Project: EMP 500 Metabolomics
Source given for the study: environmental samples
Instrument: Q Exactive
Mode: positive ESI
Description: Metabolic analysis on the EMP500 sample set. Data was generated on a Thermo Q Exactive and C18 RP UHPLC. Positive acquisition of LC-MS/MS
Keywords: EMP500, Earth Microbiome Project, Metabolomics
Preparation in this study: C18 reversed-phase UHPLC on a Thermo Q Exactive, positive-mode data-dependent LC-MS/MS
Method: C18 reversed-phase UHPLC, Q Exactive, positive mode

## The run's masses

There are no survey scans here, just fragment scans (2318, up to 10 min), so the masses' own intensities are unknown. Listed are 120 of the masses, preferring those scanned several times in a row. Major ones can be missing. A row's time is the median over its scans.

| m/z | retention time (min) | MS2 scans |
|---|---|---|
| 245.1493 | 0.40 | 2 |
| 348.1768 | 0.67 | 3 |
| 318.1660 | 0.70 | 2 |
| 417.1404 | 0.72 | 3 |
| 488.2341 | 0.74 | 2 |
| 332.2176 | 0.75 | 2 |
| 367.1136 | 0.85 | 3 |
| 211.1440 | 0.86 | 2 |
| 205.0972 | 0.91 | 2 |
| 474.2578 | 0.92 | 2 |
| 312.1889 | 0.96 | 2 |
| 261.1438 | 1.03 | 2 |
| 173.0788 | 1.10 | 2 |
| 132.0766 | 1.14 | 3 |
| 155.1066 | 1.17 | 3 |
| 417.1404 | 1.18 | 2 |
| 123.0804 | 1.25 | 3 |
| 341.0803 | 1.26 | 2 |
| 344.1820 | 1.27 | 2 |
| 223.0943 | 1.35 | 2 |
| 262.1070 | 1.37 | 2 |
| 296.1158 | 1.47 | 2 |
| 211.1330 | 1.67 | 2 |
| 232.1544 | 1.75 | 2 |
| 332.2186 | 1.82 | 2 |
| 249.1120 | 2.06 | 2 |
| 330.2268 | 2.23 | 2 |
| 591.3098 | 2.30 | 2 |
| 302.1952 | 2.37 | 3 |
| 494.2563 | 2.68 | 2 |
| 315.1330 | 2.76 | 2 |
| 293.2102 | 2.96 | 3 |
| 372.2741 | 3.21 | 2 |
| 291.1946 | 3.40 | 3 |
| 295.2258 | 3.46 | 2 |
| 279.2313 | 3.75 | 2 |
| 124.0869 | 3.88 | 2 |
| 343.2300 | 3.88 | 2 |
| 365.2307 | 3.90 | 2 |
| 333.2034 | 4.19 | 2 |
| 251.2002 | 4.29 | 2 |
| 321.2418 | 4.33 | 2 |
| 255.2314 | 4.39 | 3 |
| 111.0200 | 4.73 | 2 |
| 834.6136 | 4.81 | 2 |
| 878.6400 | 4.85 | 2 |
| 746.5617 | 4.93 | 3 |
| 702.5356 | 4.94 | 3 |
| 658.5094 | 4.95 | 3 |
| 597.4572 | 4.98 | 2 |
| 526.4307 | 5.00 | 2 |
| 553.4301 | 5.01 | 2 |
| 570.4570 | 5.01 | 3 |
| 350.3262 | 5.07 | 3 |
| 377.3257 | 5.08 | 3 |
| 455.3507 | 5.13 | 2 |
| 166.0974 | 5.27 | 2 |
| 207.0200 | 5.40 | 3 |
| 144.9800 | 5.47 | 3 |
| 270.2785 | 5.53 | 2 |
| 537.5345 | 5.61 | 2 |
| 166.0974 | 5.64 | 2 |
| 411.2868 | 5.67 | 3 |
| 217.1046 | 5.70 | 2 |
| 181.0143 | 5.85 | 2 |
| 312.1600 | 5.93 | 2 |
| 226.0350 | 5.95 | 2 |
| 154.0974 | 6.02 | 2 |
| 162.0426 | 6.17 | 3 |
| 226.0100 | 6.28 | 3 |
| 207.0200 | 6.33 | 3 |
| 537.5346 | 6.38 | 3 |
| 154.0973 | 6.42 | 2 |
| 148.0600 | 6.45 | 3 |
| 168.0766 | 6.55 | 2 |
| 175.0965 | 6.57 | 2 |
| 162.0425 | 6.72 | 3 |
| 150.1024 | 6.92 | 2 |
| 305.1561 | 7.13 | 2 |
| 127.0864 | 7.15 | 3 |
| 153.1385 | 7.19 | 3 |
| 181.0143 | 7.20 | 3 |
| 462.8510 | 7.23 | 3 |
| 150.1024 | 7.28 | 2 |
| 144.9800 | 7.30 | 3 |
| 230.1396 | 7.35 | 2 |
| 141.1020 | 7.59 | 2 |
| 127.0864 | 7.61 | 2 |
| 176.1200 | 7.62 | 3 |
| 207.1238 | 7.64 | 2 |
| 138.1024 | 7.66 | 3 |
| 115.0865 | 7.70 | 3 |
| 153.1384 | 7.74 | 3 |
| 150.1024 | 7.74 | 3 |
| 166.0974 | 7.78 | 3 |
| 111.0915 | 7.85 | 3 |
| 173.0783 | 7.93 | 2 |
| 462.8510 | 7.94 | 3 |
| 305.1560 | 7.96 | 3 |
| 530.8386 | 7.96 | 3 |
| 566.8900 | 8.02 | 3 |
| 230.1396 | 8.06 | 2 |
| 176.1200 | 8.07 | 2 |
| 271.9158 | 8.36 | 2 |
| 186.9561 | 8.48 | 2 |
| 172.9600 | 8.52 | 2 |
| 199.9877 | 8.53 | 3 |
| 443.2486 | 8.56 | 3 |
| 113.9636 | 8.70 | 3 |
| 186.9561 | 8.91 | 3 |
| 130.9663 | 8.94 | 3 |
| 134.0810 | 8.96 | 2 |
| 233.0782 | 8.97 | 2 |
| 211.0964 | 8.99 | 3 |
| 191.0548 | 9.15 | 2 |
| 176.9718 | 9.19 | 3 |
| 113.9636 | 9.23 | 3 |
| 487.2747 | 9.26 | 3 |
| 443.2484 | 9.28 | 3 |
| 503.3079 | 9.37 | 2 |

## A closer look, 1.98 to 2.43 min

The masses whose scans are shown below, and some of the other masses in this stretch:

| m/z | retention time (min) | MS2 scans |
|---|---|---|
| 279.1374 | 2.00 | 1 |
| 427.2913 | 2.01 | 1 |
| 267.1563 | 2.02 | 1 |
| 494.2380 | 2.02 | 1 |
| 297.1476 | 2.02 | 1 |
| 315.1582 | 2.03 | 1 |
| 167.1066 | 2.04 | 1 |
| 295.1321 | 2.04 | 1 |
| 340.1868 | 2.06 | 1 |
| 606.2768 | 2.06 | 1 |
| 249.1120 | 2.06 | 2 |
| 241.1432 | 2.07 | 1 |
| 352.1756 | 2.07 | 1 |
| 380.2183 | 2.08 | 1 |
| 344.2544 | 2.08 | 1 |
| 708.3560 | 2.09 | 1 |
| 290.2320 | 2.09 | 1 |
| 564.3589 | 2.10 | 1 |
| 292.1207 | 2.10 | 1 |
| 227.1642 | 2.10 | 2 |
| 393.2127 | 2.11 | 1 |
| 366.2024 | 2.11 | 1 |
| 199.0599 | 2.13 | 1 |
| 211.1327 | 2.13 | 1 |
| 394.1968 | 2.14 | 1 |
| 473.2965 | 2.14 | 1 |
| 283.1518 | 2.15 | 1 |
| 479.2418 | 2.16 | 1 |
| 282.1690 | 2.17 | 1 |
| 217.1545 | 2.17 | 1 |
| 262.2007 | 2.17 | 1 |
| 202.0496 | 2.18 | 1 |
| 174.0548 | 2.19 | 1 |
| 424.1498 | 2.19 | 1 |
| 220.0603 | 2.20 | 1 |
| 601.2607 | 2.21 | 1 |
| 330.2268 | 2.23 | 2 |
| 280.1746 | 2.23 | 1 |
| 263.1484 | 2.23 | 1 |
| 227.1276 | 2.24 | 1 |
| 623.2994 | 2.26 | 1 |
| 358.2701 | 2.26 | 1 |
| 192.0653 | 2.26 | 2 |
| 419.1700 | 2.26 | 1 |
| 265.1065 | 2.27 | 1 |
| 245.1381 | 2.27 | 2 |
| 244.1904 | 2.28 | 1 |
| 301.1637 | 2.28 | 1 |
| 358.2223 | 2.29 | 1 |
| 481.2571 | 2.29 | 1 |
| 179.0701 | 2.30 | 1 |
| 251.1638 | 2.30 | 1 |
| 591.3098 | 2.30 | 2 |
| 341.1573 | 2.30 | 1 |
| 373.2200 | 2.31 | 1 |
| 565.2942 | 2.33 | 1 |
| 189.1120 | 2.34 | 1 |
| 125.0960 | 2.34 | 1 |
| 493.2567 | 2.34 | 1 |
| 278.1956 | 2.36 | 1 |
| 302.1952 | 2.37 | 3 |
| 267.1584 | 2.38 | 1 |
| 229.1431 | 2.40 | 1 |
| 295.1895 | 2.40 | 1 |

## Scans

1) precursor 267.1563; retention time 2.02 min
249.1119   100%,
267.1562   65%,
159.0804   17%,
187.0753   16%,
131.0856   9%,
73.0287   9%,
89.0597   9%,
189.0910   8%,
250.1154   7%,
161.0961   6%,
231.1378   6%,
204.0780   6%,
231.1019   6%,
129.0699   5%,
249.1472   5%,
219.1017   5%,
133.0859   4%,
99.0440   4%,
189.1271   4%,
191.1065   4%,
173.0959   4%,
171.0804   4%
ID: Tentative composition C13H24NaO4+. A better scan would help confirm this. Some main peaks are unassigned, so the spectrum may be mixed.

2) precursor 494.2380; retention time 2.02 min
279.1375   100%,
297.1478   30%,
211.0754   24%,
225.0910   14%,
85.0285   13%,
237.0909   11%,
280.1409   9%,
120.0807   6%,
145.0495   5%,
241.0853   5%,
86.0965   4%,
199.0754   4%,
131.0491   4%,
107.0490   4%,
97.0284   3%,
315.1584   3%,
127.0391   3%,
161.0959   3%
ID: Ion C25H36NO9+, likely [M+NH4]+ of C25H32O9; structure open. Some main peaks are unassigned, so the spectrum may be mixed.

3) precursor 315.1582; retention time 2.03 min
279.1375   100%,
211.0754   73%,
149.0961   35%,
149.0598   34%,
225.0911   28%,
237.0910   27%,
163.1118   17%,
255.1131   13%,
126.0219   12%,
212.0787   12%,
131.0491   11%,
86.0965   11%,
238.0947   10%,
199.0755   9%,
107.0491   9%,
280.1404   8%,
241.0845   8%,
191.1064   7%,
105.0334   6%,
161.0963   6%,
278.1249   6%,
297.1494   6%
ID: Losses from the precursor: 2 H2O to 279.1375. By mass alone: 149.0961 C10H13O+, 86.0965 C5H12N+.

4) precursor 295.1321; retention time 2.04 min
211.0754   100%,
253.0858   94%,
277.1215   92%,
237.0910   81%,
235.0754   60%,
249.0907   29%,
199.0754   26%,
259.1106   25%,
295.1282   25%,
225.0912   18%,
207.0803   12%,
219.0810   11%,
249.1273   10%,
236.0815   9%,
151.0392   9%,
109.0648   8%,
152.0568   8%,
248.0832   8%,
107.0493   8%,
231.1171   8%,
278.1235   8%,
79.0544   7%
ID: Ion C19H19O3+, likely [M+H]+ of C19H18O3; structure open.
Peak formulas, by exact mass:
277.1215 = C19H17O2+ (H2O lost)
259.1106 = C19H15O+ (2 H2O lost)
253.0858 = C16H13O3+ (C3H6 lost)
249.1273 = C18H17O+ (CH2O2 lost)
249.0907 = C17H13O2+ (C2H6O lost)
237.0910 = C16H13O2+ (C3H6O lost)
235.0754 = C16H11O2+ (C3H8O lost)
231.1171 = C18H15+ (CH2O2 + H2O lost)
225.0912 = C15H13O2+ (C4H6O lost)
219.0810 = C16H11O+ (C3H8O2 lost)
211.0754 = C14H11O2+ (C5H8O lost)
207.0803 = C15H11O+ (C4H8O2 lost)
199.0754 = C13H11O2+ (C6H8O lost)
151.0392 = C8H7O3+ (C11H12 lost)
109.0648 = C7H9O+ (C12H10O2 lost)
107.0493 = C7H7O+ (C12H12O2 lost)
79.0544 = C6H7+
Chance of each structure for C19H18O3 [M+H]+:
O=C1C=CCCc2ccc(O)c(c2)-c2cc(ccc2O)CC1 (0.14)
O=C1C=CCCCc2ccc(O)c(c2)-c2cc(ccc2O)C1 (0.07)
O=C1C=CCc2ccc(O)c(c2)-c2cc(ccc2O)CCC1 (0.04)
not listed (0.75)

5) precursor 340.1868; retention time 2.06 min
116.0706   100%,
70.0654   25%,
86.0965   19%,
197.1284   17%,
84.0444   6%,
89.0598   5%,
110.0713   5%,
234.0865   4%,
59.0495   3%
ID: Tentatively CCC(C)C(NC(=O)C1CCC(=O)N1)C(=O)N1CCCC1C(=O)O or a related isomer (C16H25N3O5, [M+H]+).
Peak formulas, by exact mass:
197.1284 = C10H17N2O2+ (C6H9NO3 lost)
116.0706 = C5H10NO2+
110.0713 = C5H8N3+
89.0598 = C4H9O2+
86.0965 = C5H12N+
84.0444 = C4H6NO+
70.0654 = C4H8N+

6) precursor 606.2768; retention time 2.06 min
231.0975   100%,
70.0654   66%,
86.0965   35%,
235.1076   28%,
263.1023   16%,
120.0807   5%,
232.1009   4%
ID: Tentative composition C28H40N5O10+.
Peak formulas, by exact mass:
263.1023 = C13H15N2O4+
235.1076 = C12H15N2O3+
231.0975 = C9H15N2O5+
120.0807 = C8H10N+
86.0965 = C5H12N+
70.0654 = C4H8N+

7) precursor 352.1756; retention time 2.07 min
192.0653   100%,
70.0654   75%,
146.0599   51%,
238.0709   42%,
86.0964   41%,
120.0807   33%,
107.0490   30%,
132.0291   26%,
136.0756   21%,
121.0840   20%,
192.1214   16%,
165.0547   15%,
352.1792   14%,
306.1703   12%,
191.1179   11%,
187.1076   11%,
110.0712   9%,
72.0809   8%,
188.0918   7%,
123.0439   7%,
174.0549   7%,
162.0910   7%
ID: Ion C18H26NO6+, likely [M+H]+ of C18H25NO6; structure open.
Peak formulas, by exact mass:
352.1792 = C18H26NO6+ (precursor)
306.1703 = C17H24NO4+ (CH2O2 lost)
238.0709 = C11H12NO5+ (C7H14O lost)
192.0653 = C10H10NO3+ (C8H16O3 lost)
188.0918 = C8H14NO4+ (C10H12O2 lost)
174.0549 = C10H8NO2+ (C8H18O4 lost)
165.0547 = C9H9O3+ (C9H17NO3 lost)
162.0910 = C10H12NO+ (C8H14O5 lost)
146.0599 = C9H8NO+
136.0756 = C8H10NO+
132.0291 = C4H6NO4+
123.0439 = C7H7O2+
120.0807 = C8H10N+
107.0490 = C7H7O+
86.0964 = C5H12N+
72.0809 = C4H10N+
70.0654 = C4H8N+

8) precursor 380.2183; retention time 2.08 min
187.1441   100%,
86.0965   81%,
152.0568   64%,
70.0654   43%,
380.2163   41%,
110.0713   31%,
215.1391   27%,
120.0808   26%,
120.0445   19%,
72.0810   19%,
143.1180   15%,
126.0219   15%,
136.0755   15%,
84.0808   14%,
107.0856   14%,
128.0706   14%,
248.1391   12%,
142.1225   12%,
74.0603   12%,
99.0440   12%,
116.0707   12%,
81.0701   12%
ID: Tentative composition C19H30N3O5+.
Peak formulas, by exact mass:
380.2163 = C19H30N3O5+ (precursor)
248.1391 = C13H18N3O2+ (C6H12O3 lost)
215.1391 = C10H19N2O3+ (C9H11NO2 lost)
187.1441 = C9H19N2O2+ (C10H11NO3 lost)
143.1180 = C7H15N2O+
142.1225 = C8H16NO+
136.0755 = C8H10NO+
128.0706 = C6H10NO2+
120.0808 = C8H10N+
120.0445 = C7H6NO+
116.0707 = C5H10NO2+
110.0713 = C5H8N3+
107.0856 = C8H11+
99.0440 = C5H7O2+
86.0965 = C5H12N+
84.0808 = C5H10N+
81.0701 = C6H9+
74.0603 = C3H8NO+
72.0810 = C4H10N+
70.0654 = C4H8N+
Chance of each structure for C19H29N3O5 [M+H]+:
Thr-Leu-Phe, CC(C)CC(NC(=O)C(N)C(C)O)C(=O)NC(Cc1ccccc1)C(=O)O (0.19)
Thr-Ile-Phe, CCC(C)C(NC(=O)C(N)C(C)O)C(=O)NC(Cc1ccccc1)C(=O)O (0.12)
Leu-Thr-Phe, CC(C)CC(N)C(=O)NC(C(=O)NC(Cc1ccccc1)C(=O)O)C(C)O (0.05)
not listed (0.64)

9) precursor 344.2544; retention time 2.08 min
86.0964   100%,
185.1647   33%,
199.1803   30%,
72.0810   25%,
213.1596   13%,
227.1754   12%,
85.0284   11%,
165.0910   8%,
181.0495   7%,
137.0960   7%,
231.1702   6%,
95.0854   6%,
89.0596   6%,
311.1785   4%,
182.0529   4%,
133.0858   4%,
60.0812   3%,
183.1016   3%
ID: Ion C17H34N3O4+, likely [M+H]+ of C17H33N3O4; structure open. Likely class: Polypeptides.
Peak formulas, by exact mass:
231.1702 = C11H23N2O3+ (C6H11NO lost)
227.1754 = C12H23N2O2+ (C5H11NO2 lost)
213.1596 = C11H21N2O2+ (C6H13NO2 lost)
199.1803 = C11H23N2O+ (C6H11NO3 lost)
185.1647 = C10H21N2O+ (C7H13NO3 lost)
181.0495 = C9H9O4+
165.0910 = C10H13O2+
137.0960 = C9H13O+
95.0854 = C7H11+
86.0964 = C5H12N+
85.0284 = C4H5O2+
72.0810 = C4H10N+
Chance of each structure for C17H33N3O4 [M+H]+:
Val-Ile-Ile, CCC(C)C(NC(=O)C(NC(=O)C(N)C(C)C)C(C)CC)C(=O)O (0.06)
Val-Ile-Leu, CCC(C)C(NC(=O)C(N)C(C)C)C(=O)NC(CC(C)C)C(=O)O (0.04)
Val-Leu-Ile, CCC(C)C(NC(=O)C(CC(C)C)NC(=O)C(N)C(C)C)C(=O)O (0.03)
not listed (0.87)

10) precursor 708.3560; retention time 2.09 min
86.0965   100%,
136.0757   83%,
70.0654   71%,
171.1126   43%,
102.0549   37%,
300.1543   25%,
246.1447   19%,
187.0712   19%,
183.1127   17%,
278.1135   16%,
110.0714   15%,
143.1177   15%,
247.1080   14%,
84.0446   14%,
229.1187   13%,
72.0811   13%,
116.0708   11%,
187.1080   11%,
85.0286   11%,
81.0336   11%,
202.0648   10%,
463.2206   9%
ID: Ion C32H50N7O11+, likely [M+H]+ of C32H49N7O11; structure open. Likely class: Polypeptides.
Peak formulas, by exact mass:
463.2206 = C22H31N4O7+
300.1543 = C13H22N3O5+
247.1080 = C13H15N2O3+
202.0648 = C15H8N+
187.1080 = C8H15N2O3+
187.0712 = C7H11N2O4+
183.1127 = C9H15N2O2+
171.1126 = C8H15N2O2+
143.1177 = C7H15N2O+
136.0757 = C8H10NO+
116.0708 = C5H10NO2+
110.0714 = C5H8N3+
102.0549 = C4H8NO2+
86.0965 = C5H12N+
85.0286 = C4H5O2+
84.0446 = C4H6NO+
81.0336 = C5H5O+
72.0811 = C4H10N+
70.0654 = C4H8N+

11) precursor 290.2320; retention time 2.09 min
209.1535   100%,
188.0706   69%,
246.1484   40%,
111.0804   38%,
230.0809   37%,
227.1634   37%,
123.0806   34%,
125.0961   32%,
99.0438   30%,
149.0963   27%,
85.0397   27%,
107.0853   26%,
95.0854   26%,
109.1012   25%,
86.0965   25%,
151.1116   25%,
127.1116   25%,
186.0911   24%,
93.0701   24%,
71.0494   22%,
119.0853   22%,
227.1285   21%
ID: Ion formula C15H32NO4+; adduct and structure open. A better scan would help confirm this.
Peak formulas, by exact mass:
227.1634 = C13H23O3+
209.1535 = C13H21O2+
151.1116 = C10H15O+
149.0963 = C10H13O+
127.1116 = C8H15O+ (C7H17NO3 lost)
125.0961 = C8H13O+
123.0806 = C8H11O+
119.0853 = C9H11+
111.0804 = C7H11O+
109.1012 = C8H13+
107.0853 = C8H11+
99.0438 = C5H7O2+
95.0854 = C7H11+
93.0701 = C7H9+
71.0494 = C4H7O+

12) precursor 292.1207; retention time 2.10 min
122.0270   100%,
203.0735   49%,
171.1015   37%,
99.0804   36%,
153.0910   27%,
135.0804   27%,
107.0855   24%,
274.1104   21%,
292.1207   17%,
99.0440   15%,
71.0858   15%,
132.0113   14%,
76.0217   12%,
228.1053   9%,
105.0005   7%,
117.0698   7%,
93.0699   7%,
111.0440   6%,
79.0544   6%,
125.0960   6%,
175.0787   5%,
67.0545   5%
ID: Ion C12H22NO5S+, likely [M+H]+ of C12H21NO5S; structure open. Likely class: Carboxylic acids and derivatives.
Peak formulas, by exact mass:
292.1207 = C12H22NO5S+ (precursor)
274.1104 = C12H20NO4S+ (H2O lost)
228.1053 = C11H18NO2S+ (CH2O2 + H2O lost)
203.0735 = C9H15O3S+ (C3H7NO2 lost)
175.0787 = C8H15O2S+ (C4H7NO3 lost)
171.1015 = C9H15O3+ (C3H7NO2S lost)
153.0910 = C9H13O2+ (C3H9NO3S lost)
135.0804 = C9H11O+
132.0113 = C4H6NO2S+ (C8H16O3 lost)
125.0960 = C8H13O+ (C4H9NO4S lost)
122.0270 = C3H8NO2S+ (C9H14O3 lost)
117.0698 = C9H9+
111.0440 = C6H7O2+ (C6H15NO3S lost)
107.0855 = C8H11+ (C4H11NO5S lost)
105.0005 = C3H5O2S+ (C9H17NO3 lost)
99.0804 = C6H11O+ (C6H11NO4S lost)
99.0440 = C5H7O2+ (C7H15NO3S lost)
93.0699 = C7H9+ (C5H13NO5S lost)
79.0544 = C6H7+
76.0217 = C2H6NS+
71.0858 = C5H11+
67.0545 = C5H7+

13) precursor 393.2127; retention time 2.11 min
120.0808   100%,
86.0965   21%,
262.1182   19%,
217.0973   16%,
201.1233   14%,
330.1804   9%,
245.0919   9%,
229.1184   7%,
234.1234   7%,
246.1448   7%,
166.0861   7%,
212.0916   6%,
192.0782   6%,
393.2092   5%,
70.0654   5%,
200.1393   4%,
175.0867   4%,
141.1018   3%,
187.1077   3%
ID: Ion C19H29N4O5+, likely [M+H]+ of C19H28N4O5; structure open. Likely class: Polypeptides.
Peak formulas, by exact mass:
393.2092 = C19H29N4O5+ (precursor)
330.1804 = C18H24N3O3+ (CH5NO2 lost)
262.1182 = C13H16N3O3+ (C6H13NO2 lost)
246.1448 = C10H20N3O4+ (C9H9NO lost)
245.0919 = C13H13N2O3+ (C6H16N2O2 lost)
234.1234 = C12H16N3O2+ (C7H13NO3 lost)
229.1184 = C10H17N2O4+ (C9H12N2O lost)
217.0973 = C12H13N2O2+ (C7H16N2O3 lost)
212.0916 = C10H14NO4+ (C9H15N3O lost)
201.1233 = C9H17N2O3+ (C10H12N2O2 lost)
200.1393 = C9H18N3O2+ (C10H11NO3 lost)
175.0867 = C10H11N2O+
166.0861 = C9H12NO2+
120.0808 = C8H10N+
86.0965 = C5H12N+
70.0654 = C4H8N+
Chance of each structure for C19H28N4O5 [M+H]+:
Phe-Asn-Ile, CCC(C)C(NC(=O)C(CC(N)=O)NC(=O)C(N)Cc1ccccc1)C(=O)O (0.12)
Phe-Asn-Leu, CC(C)CC(NC(=O)C(CC(N)=O)NC(=O)C(N)Cc1ccccc1)C(=O)O (0.04)
not listed (0.84)

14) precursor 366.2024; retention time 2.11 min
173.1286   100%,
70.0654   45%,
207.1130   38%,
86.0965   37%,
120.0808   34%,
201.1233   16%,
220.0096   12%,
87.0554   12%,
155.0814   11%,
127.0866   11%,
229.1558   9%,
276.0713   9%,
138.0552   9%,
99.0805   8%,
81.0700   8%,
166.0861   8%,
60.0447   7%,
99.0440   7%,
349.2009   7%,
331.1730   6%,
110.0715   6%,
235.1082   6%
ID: Ion C18H28N3O5+, likely [M+H]+ of C18H27N3O5; structure open. Likely class: Polypeptides.
Peak formulas, by exact mass:
235.1082 = C12H15N2O3+ (C6H13NO2 lost)
229.1558 = C11H21N2O3+ (C7H7NO2 lost)
207.1130 = C11H15N2O2+ (C7H13NO3 lost)
201.1233 = C9H17N2O3+ (C9H11NO2 lost)
173.1286 = C8H17N2O2+ (C10H11NO3 lost)
166.0861 = C9H12NO2+
155.0814 = C7H11N2O2+
138.0552 = C7H8NO2+
127.0866 = C6H11N2O+
120.0808 = C8H10N+
110.0715 = C5H8N3+
99.0805 = C6H11O+
99.0440 = C5H7O2+
87.0554 = C3H7N2O+
86.0965 = C5H12N+
81.0700 = C6H9+
70.0654 = C4H8N+
60.0447 = C2H6NO+
Chance of each structure for C18H27N3O5 [M+H]+:
Leu-Ser-Phe, CC(C)CC(N)C(=O)NC(CO)C(=O)NC(Cc1ccccc1)C(=O)O (0.04)
Ser-Phe-Ile, CCC(C)C(NC(=O)C(Cc1ccccc1)NC(=O)C(N)CO)C(=O)O (0.03)
Ser-Ile-Phe, CCC(C)C(NC(=O)C(N)CO)C(=O)NC(Cc1ccccc1)C(=O)O (0.03)
not listed (0.90)

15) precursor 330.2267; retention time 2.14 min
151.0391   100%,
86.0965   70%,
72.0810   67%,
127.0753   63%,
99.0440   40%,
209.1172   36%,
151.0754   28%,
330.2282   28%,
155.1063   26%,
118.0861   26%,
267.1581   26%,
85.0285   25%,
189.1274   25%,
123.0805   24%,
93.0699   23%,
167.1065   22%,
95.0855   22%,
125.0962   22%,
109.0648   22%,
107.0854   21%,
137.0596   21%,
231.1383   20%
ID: Tentative composition C17H32NO5+.
Peak formulas, by exact mass:
330.2282 = C17H32NO5+ (precursor)
267.1581 = C15H23O4+
231.1383 = C15H19O2+
167.1065 = C10H15O2+ (C7H17NO3 lost)
155.1063 = C9H15O2+ (C8H17NO3 lost)
151.0754 = C9H11O2+
151.0391 = C8H7O3+
137.0596 = C8H9O2+
127.0753 = C7H11O2+
125.0962 = C8H13O+
123.0805 = C8H11O+
118.0861 = C5H12NO2+
109.0648 = C7H9O+
107.0854 = C8H11+
99.0440 = C5H7O2+
95.0855 = C7H11+
93.0699 = C7H9+
86.0965 = C5H12N+
85.0285 = C4H5O2+
72.0810 = C4H10N+
Chance of each structure for C17H28O5 [M+NH4]+:
Arteether, CCOC1OC2OC3(C)CCC4C(C)CCC(C1C)C24OO3 (0.10)
not listed (0.90)

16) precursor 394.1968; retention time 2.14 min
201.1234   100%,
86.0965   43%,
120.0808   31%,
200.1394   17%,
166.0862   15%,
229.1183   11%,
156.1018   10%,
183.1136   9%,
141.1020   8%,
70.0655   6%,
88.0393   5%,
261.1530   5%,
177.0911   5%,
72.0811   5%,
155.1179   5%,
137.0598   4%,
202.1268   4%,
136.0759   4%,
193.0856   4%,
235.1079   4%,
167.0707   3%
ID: Ion C19H28N3O6+, likely [M+H]+ of C19H27N3O6; structure open. Likely class: Polypeptides.
Peak formulas, by exact mass:
229.1183 = C10H17N2O4+ (C9H11NO2 lost)
201.1234 = C9H17N2O3+ (C10H11NO3 lost)
200.1394 = C9H18N3O2+ (C10H10O4 lost)
183.1136 = C9H15N2O2+
177.0911 = C11H13O2+
166.0862 = C9H12NO2+
156.1018 = C8H14NO2+
155.1179 = C8H15N2O+
141.1020 = C7H13N2O+
137.0598 = C8H9O2+
136.0759 = C8H10NO+
120.0808 = C8H10N+
88.0393 = C3H6NO2+
86.0965 = C5H12N+
72.0811 = C4H10N+
70.0655 = C4H8N+
Chance of each structure for C19H27N3O6 [M+H]+:
Asp-Ile-Phe, CCC(C)C(NC(=O)C(N)CC(=O)O)C(=O)NC(Cc1ccccc1)C(=O)O (0.52)
Asp-Leu-Phe, CC(C)CC(NC(=O)C(N)CC(=O)O)C(=O)NC(Cc1ccccc1)C(=O)O (0.07)
not listed (0.41)

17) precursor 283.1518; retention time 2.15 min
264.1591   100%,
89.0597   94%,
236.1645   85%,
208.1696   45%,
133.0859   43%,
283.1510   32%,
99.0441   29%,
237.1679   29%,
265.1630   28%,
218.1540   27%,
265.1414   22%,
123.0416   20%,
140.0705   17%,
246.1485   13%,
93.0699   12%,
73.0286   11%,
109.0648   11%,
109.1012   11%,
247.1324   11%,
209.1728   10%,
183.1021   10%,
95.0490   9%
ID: Tentative composition C15H23O5+. A better scan would help confirm this. Some main peaks are unassigned, so the spectrum may be mixed.

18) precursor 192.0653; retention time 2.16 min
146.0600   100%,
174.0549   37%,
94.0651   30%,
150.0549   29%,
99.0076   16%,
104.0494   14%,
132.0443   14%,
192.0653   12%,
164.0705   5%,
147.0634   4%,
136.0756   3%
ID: Ion C10H10NO3+, likely [M+H]+ of C10H9NO3; structure open.
Peak formulas, by exact mass:
192.0653 = C10H10NO3+ (precursor)
174.0549 = C10H8NO2+ (H2O lost)
164.0705 = C9H10NO2+ (CO lost)
150.0549 = C8H8NO2+ (C2H2O lost)
146.0600 = C9H8NO+ (CH2O2 lost)
132.0443 = C8H6NO+ (C2H4O2 lost)
104.0494 = C7H6N+ (C3H4O3 lost)
99.0076 = C4H3O3+ (C6H7N lost)
94.0651 = C6H8N+ (C4H2O3 lost)

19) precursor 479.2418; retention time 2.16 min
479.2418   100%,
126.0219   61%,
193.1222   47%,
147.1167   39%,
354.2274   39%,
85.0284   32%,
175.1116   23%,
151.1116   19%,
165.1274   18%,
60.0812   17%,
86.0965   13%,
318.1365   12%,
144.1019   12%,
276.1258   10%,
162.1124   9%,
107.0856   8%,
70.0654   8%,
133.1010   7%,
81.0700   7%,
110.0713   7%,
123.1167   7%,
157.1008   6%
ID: By mass alone: 157.1008 C12H13+, 147.1167 C11H15+, 133.1010 C10H13+, 123.1167 C9H15+, 107.0856 C8H11+, 86.0965 C5H12N+, 85.0284 C4H5O2+, 81.0700 C6H9+, 70.0654 C4H8N+, 60.0812 C3H10N+. Possible markers: 86.0965 (leucine or isoleucine immonium), 85.0284 (the acylcarnitine marker).

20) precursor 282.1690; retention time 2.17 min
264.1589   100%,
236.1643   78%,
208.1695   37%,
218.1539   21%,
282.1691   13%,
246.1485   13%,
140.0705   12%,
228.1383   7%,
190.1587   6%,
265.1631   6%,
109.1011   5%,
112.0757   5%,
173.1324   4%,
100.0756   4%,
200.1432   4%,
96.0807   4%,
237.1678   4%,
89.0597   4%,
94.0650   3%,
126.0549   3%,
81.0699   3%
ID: Ion C15H24NO4+, likely [M+H]+ of C15H23NO4; structure open.
Peak formulas, by exact mass:
282.1691 = C15H24NO4+ (precursor)
264.1589 = C15H22NO3+ (H2O lost)
246.1485 = C15H20NO2+ (2 H2O lost)
236.1643 = C14H22NO2+ (CH2O2 lost)
228.1383 = C15H18NO+ (3 H2O lost)
218.1539 = C14H20NO+ (CH2O2 + H2O lost)
208.1695 = C13H22NO+ (C2H2O3 lost)
190.1587 = C13H20N+ (C2H4O4 lost)
173.1324 = C13H17+ (C2H7NO4 lost)
140.0705 = C7H10NO2+ (C8H14O2 lost)
112.0757 = C6H10NO+ (C9H14O3 lost)
109.1011 = C8H13+ (C7H11NO4 lost)
100.0756 = C5H10NO+ (C10H14O3 lost)
Chance of each structure for C15H23NO4 [M+H]+:
Myxofacycline C, CC(C)CCCCC(=O)c1cc(CCCC(=O)O)no1 (0.09)
CCC1C(=O)NC(C=O)(C(O)C2C=CCCC2)C1(C)O (0.07)
Dainic Acid A, CC(C)=CCC=C(C)C1CNC(C(=O)O)C1CC(=O)O (0.06)
CC12OC(=O)C1(CC1CCCCC1)NC(=O)C2CCO (in silico) (0.04)
CC=CCCCCC(O)C12NC(=O)C(C)C1(C)OC2=O (0.04)
not listed (0.70)

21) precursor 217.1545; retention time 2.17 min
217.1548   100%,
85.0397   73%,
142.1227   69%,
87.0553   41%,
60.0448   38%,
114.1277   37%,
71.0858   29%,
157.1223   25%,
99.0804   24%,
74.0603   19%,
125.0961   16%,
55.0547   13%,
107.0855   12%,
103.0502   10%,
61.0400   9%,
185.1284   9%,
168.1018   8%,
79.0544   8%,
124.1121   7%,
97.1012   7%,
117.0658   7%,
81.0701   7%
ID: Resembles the [M+NH4]+ spectrum of prima-1 (O=C1C2CCN(CC2)C1(CO)CO, m/z 203.1390); the precursor differs by +CH2. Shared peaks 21, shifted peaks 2. So [M+NH4]+ of C10H17NO3. Probably one more CH2 (methylated form or homolog); the site is not known. The scaffold is a hypothesis.
Peak formulas, by exact mass:
217.1548 = C10H21N2O3+ (precursor)
185.1284 = C9H17N2O2+ (CH4O lost)
168.1018 = C9H14NO2+
157.1223 = C9H17O2+ (CH4N2O lost)
142.1227 = C8H16NO+ (C2H5NO2 lost)
125.0961 = C8H13O+ (C2H8N2O2 lost)
124.1121 = C8H14N+ (C2H7NO3 lost)
114.1277 = C7H16N+ (C3H5NO3 lost)
107.0855 = C8H11+
103.0502 = C3H7N2O2+ (C7H14O lost)
99.0804 = C6H11O+ (C4H10N2O2 lost)
97.1012 = C7H13+ (C3H8N2O3 lost)
87.0553 = C3H7N2O+ (C7H14O2 lost)
85.0397 = C3H5N2O+ (C7H16O2 lost)
81.0701 = C6H9+ (C4H12N2O3 lost)
79.0544 = C6H7+
74.0603 = C3H8NO+ (C7H13NO2 lost)
71.0858 = C5H11+ (C5H10N2O3 lost)
60.0448 = C2H6NO+ (C8H15NO2 lost)
55.0547 = C4H7+ (C6H14N2O3 lost)

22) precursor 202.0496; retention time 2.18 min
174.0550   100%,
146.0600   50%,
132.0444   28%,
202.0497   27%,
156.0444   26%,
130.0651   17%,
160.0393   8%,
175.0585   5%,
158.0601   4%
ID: Ion formula C11H8NO3+; adduct and structure open.
Peak formulas, by exact mass:
202.0497 = C11H8NO3+ (precursor)
174.0550 = C10H8NO2+ (CO lost)
160.0393 = C9H6NO2+ (C2H2O lost)
158.0601 = C10H8NO+ (CO2 lost)
156.0444 = C10H6NO+ (CH2O2 lost)
146.0600 = C9H8NO+ (C2O2 lost)
132.0444 = C8H6NO+ (C3H2O2 lost)
130.0651 = C9H8N+ (C2O3 lost)

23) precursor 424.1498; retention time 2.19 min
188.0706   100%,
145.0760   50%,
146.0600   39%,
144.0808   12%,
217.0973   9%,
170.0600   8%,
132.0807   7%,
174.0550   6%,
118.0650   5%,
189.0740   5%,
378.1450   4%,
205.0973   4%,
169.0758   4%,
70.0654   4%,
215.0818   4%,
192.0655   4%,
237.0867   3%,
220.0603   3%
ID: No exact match. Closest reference: a known compound, O=C(O)C(Cc1c[nH]c2ccccc12)NC(Cc1c[nH]c2ccccc12)C(=O)O ([M+H]+ 392.1605), shifted by +31.9898 (+O2). (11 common, 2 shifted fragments) Likely C22H21N3O6, observed as [M+H]+. Suggests two more oxygens. Treat the relationship as a lead only.
Peak formulas, by exact mass:
378.1450 = C21H20N3O4+ (CH2O2 lost)
237.0867 = C11H13N2O4+ (C11H9NO2 lost)
220.0603 = C11H10NO4+
217.0973 = C12H13N2O2+
215.0818 = C12H11N2O2+
205.0973 = C11H13N2O2+
192.0655 = C10H10NO3+
188.0706 = C11H10NO2+
170.0600 = C11H8NO+
146.0600 = C9H8NO+
145.0760 = C9H9N2+
144.0808 = C10H10N+
132.0807 = C9H10N+
118.0650 = C8H8N+

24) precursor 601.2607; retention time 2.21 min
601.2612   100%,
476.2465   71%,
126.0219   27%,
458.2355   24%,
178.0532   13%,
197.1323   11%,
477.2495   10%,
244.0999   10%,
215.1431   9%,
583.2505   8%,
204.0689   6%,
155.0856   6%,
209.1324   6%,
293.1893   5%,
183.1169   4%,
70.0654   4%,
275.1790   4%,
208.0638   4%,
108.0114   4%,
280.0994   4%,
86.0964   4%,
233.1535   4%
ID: Losses from the precursor: H2O to 583.2505. By mass alone: 155.0856 C12H11+, 86.0964 C5H12N+, 70.0654 C4H8N+. Formula candidates: C27H41N2O13+ 0.11.

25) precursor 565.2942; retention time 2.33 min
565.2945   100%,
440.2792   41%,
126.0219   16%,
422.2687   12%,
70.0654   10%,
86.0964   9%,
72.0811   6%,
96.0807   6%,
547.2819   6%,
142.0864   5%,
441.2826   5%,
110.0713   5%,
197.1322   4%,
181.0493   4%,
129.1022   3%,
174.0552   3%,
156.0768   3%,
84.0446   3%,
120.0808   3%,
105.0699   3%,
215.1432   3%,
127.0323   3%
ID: By mass alone: 142.0864 C7H12NO2+, 120.0808 C8H10N+, 105.0699 C8H9+, 96.0807 C6H10N+, 86.0964 C5H12N+, 84.0446 C4H6NO+, 72.0811 C4H10N+, 70.0654 C4H8N+. Possible markers: 86.0964 (leucine or isoleucine immonium), 70.0654 (proline immonium).

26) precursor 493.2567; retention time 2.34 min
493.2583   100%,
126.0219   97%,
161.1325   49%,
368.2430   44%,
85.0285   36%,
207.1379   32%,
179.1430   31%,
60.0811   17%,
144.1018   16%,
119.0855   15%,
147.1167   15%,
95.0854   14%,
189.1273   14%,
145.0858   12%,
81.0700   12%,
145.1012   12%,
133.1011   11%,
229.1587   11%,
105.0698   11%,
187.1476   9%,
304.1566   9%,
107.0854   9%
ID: By mass alone: 161.1325 C12H17+, 147.1167 C11H15+, 145.1012 C11H13+, 133.1011 C10H13+, 119.0855 C9H11+, 107.0854 C8H11+, 105.0698 C8H9+, 95.0854 C7H11+, 85.0285 C4H5O2+, 81.0700 C6H9+, 60.0811 C3H10N+. Possible markers: 85.0285 (the acylcarnitine marker). Formula candidates: C22H41N2O8S+ 0.20.

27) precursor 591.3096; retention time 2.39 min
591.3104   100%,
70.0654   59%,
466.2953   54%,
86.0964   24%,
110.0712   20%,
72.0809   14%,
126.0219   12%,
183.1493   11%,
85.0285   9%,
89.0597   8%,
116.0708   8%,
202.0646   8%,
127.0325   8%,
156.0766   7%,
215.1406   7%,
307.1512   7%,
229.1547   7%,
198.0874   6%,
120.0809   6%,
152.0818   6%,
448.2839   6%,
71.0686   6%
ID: By mass alone: 156.0766 C6H10N3O2+, 120.0809 C8H10N+, 116.0708 C5H10NO2+, 89.0597 C4H9O2+, 86.0964 C5H12N+, 85.0285 C4H5O2+, 72.0809 C4H10N+, 70.0654 C4H8N+. Possible markers: 86.0964 (leucine or isoleucine immonium), 70.0654 (proline immonium).

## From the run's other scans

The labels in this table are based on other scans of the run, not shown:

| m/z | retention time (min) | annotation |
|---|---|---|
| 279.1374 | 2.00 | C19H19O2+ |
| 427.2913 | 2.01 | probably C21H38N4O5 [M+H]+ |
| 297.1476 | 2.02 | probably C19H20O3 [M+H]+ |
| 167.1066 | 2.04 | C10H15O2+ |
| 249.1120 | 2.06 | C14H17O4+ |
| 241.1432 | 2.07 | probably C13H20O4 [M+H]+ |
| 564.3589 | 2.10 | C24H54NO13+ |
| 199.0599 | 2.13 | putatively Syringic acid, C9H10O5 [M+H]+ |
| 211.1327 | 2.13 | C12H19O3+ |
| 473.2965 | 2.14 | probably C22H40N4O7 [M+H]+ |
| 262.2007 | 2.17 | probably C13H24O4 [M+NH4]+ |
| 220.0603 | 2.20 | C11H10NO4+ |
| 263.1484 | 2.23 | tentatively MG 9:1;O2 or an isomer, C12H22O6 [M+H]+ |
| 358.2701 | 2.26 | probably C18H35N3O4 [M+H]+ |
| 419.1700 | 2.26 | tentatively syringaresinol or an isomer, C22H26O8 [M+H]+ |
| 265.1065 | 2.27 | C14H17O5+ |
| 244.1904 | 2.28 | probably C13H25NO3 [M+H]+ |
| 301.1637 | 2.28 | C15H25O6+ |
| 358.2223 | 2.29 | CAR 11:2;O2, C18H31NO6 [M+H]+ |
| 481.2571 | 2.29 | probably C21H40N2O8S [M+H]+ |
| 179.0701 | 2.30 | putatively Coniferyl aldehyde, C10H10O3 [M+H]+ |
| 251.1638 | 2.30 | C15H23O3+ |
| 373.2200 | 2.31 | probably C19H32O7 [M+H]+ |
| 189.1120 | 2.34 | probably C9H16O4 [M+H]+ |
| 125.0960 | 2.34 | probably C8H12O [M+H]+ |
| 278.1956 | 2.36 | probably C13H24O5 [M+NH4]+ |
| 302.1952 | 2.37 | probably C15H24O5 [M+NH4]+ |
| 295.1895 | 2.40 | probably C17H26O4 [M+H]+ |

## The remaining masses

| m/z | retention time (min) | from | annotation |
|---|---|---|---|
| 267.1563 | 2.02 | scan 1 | tentatively C13H24NaO4+ (the spectrum may be mixed) |
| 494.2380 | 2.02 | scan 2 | probably C25H32O9 [M+NH4]+ (the spectrum may be mixed) |
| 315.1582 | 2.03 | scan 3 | not assigned |
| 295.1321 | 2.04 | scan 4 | probably C19H18O3 [M+H]+ |
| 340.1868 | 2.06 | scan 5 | tentatively CCC(C)C(NC(=O)C1CCC(=O)N1)C(=O)N1CCCC1C(=O)O or an isomer, C16H25N3O5 [M+H]+ |
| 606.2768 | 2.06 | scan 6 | tentatively C28H40N5O10+ |
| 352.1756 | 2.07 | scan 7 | probably C18H25NO6 [M+H]+ |
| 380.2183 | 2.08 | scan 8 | tentatively C19H30N3O5+ |
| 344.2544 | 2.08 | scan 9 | probably C17H33N3O4 [M+H]+ |
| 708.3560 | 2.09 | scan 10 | probably C32H49N7O11 [M+H]+ |
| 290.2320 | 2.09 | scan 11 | probably C15H32NO4+ |
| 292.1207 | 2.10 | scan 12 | probably C12H21NO5S [M+H]+ |
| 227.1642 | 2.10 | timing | probably [M+H-H2O]+ of the molecule that gives 262.2007 (C13H24O4) |
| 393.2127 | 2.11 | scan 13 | probably C19H28N4O5 [M+H]+ |
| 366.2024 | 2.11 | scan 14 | probably C18H27N3O5 [M+H]+ |
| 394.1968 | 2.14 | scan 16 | probably C19H27N3O6 [M+H]+ |
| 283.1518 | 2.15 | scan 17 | tentatively C15H23O5+ (the spectrum may be mixed) |
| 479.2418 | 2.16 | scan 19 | not assigned |
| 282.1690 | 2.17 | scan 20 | probably C15H23NO4 [M+H]+ |
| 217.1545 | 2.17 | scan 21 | probably C10H17NO3 [M+NH4]+ |
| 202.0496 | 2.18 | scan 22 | C11H8NO3+ |
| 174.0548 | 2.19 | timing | probably [M+H-H2O]+ of the molecule that gives 192.0653 (C10H9NO3) |
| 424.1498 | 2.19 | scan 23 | probably C22H21N3O6 [M+H]+ |
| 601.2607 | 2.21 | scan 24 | not assigned |
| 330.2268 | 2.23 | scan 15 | tentatively C17H32NO5+ |
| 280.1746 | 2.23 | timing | probably [M+NH4]+ of the molecule that gives 263.1484 (tentatively MG 9:1;O2 or an isomer) |
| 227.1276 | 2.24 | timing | probably [M+H-2H2O]+ of the molecule that gives 263.1484 (tentatively MG 9:1;O2 or an isomer) |
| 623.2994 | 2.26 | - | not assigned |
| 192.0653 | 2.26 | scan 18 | probably C10H9NO3 [M+H]+ |
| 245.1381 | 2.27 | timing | probably [M+H-H2O]+ of the molecule that gives 263.1484 (tentatively MG 9:1;O2 or an isomer) |
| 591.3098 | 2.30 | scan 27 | not assigned |
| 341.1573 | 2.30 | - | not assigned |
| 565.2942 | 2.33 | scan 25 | not assigned |
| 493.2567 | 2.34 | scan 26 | not assigned |
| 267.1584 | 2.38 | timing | probably [M+H-H2O]+ of the molecule that gives 302.1952 (C15H24O5) |
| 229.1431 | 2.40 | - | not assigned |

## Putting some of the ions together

- At 2.17 min, 2 masses probably come from one molecule, C13H24O4: 262.2007 [M+NH4]+ and 227.1642 [M+H-H2O]+.
- At 2.23 min, 4 masses probably come from one molecule, tentatively MG 9:1;O2 or an isomer (C12H22O6): 263.1484 [M+H]+, 280.1746 [M+NH4]+, 245.1381 [M+H-H2O]+ and 227.1276 [M+H-2H2O]+.
- At 2.26 min, 2 masses probably come from one molecule, C10H9NO3: 192.0653 [M+H]+ and 174.0548 [M+H-H2O]+.
- At 2.37 min, 2 masses probably come from one molecule, C15H24O5: 302.1952 [M+NH4]+ and 267.1584 [M+H-H2O]+.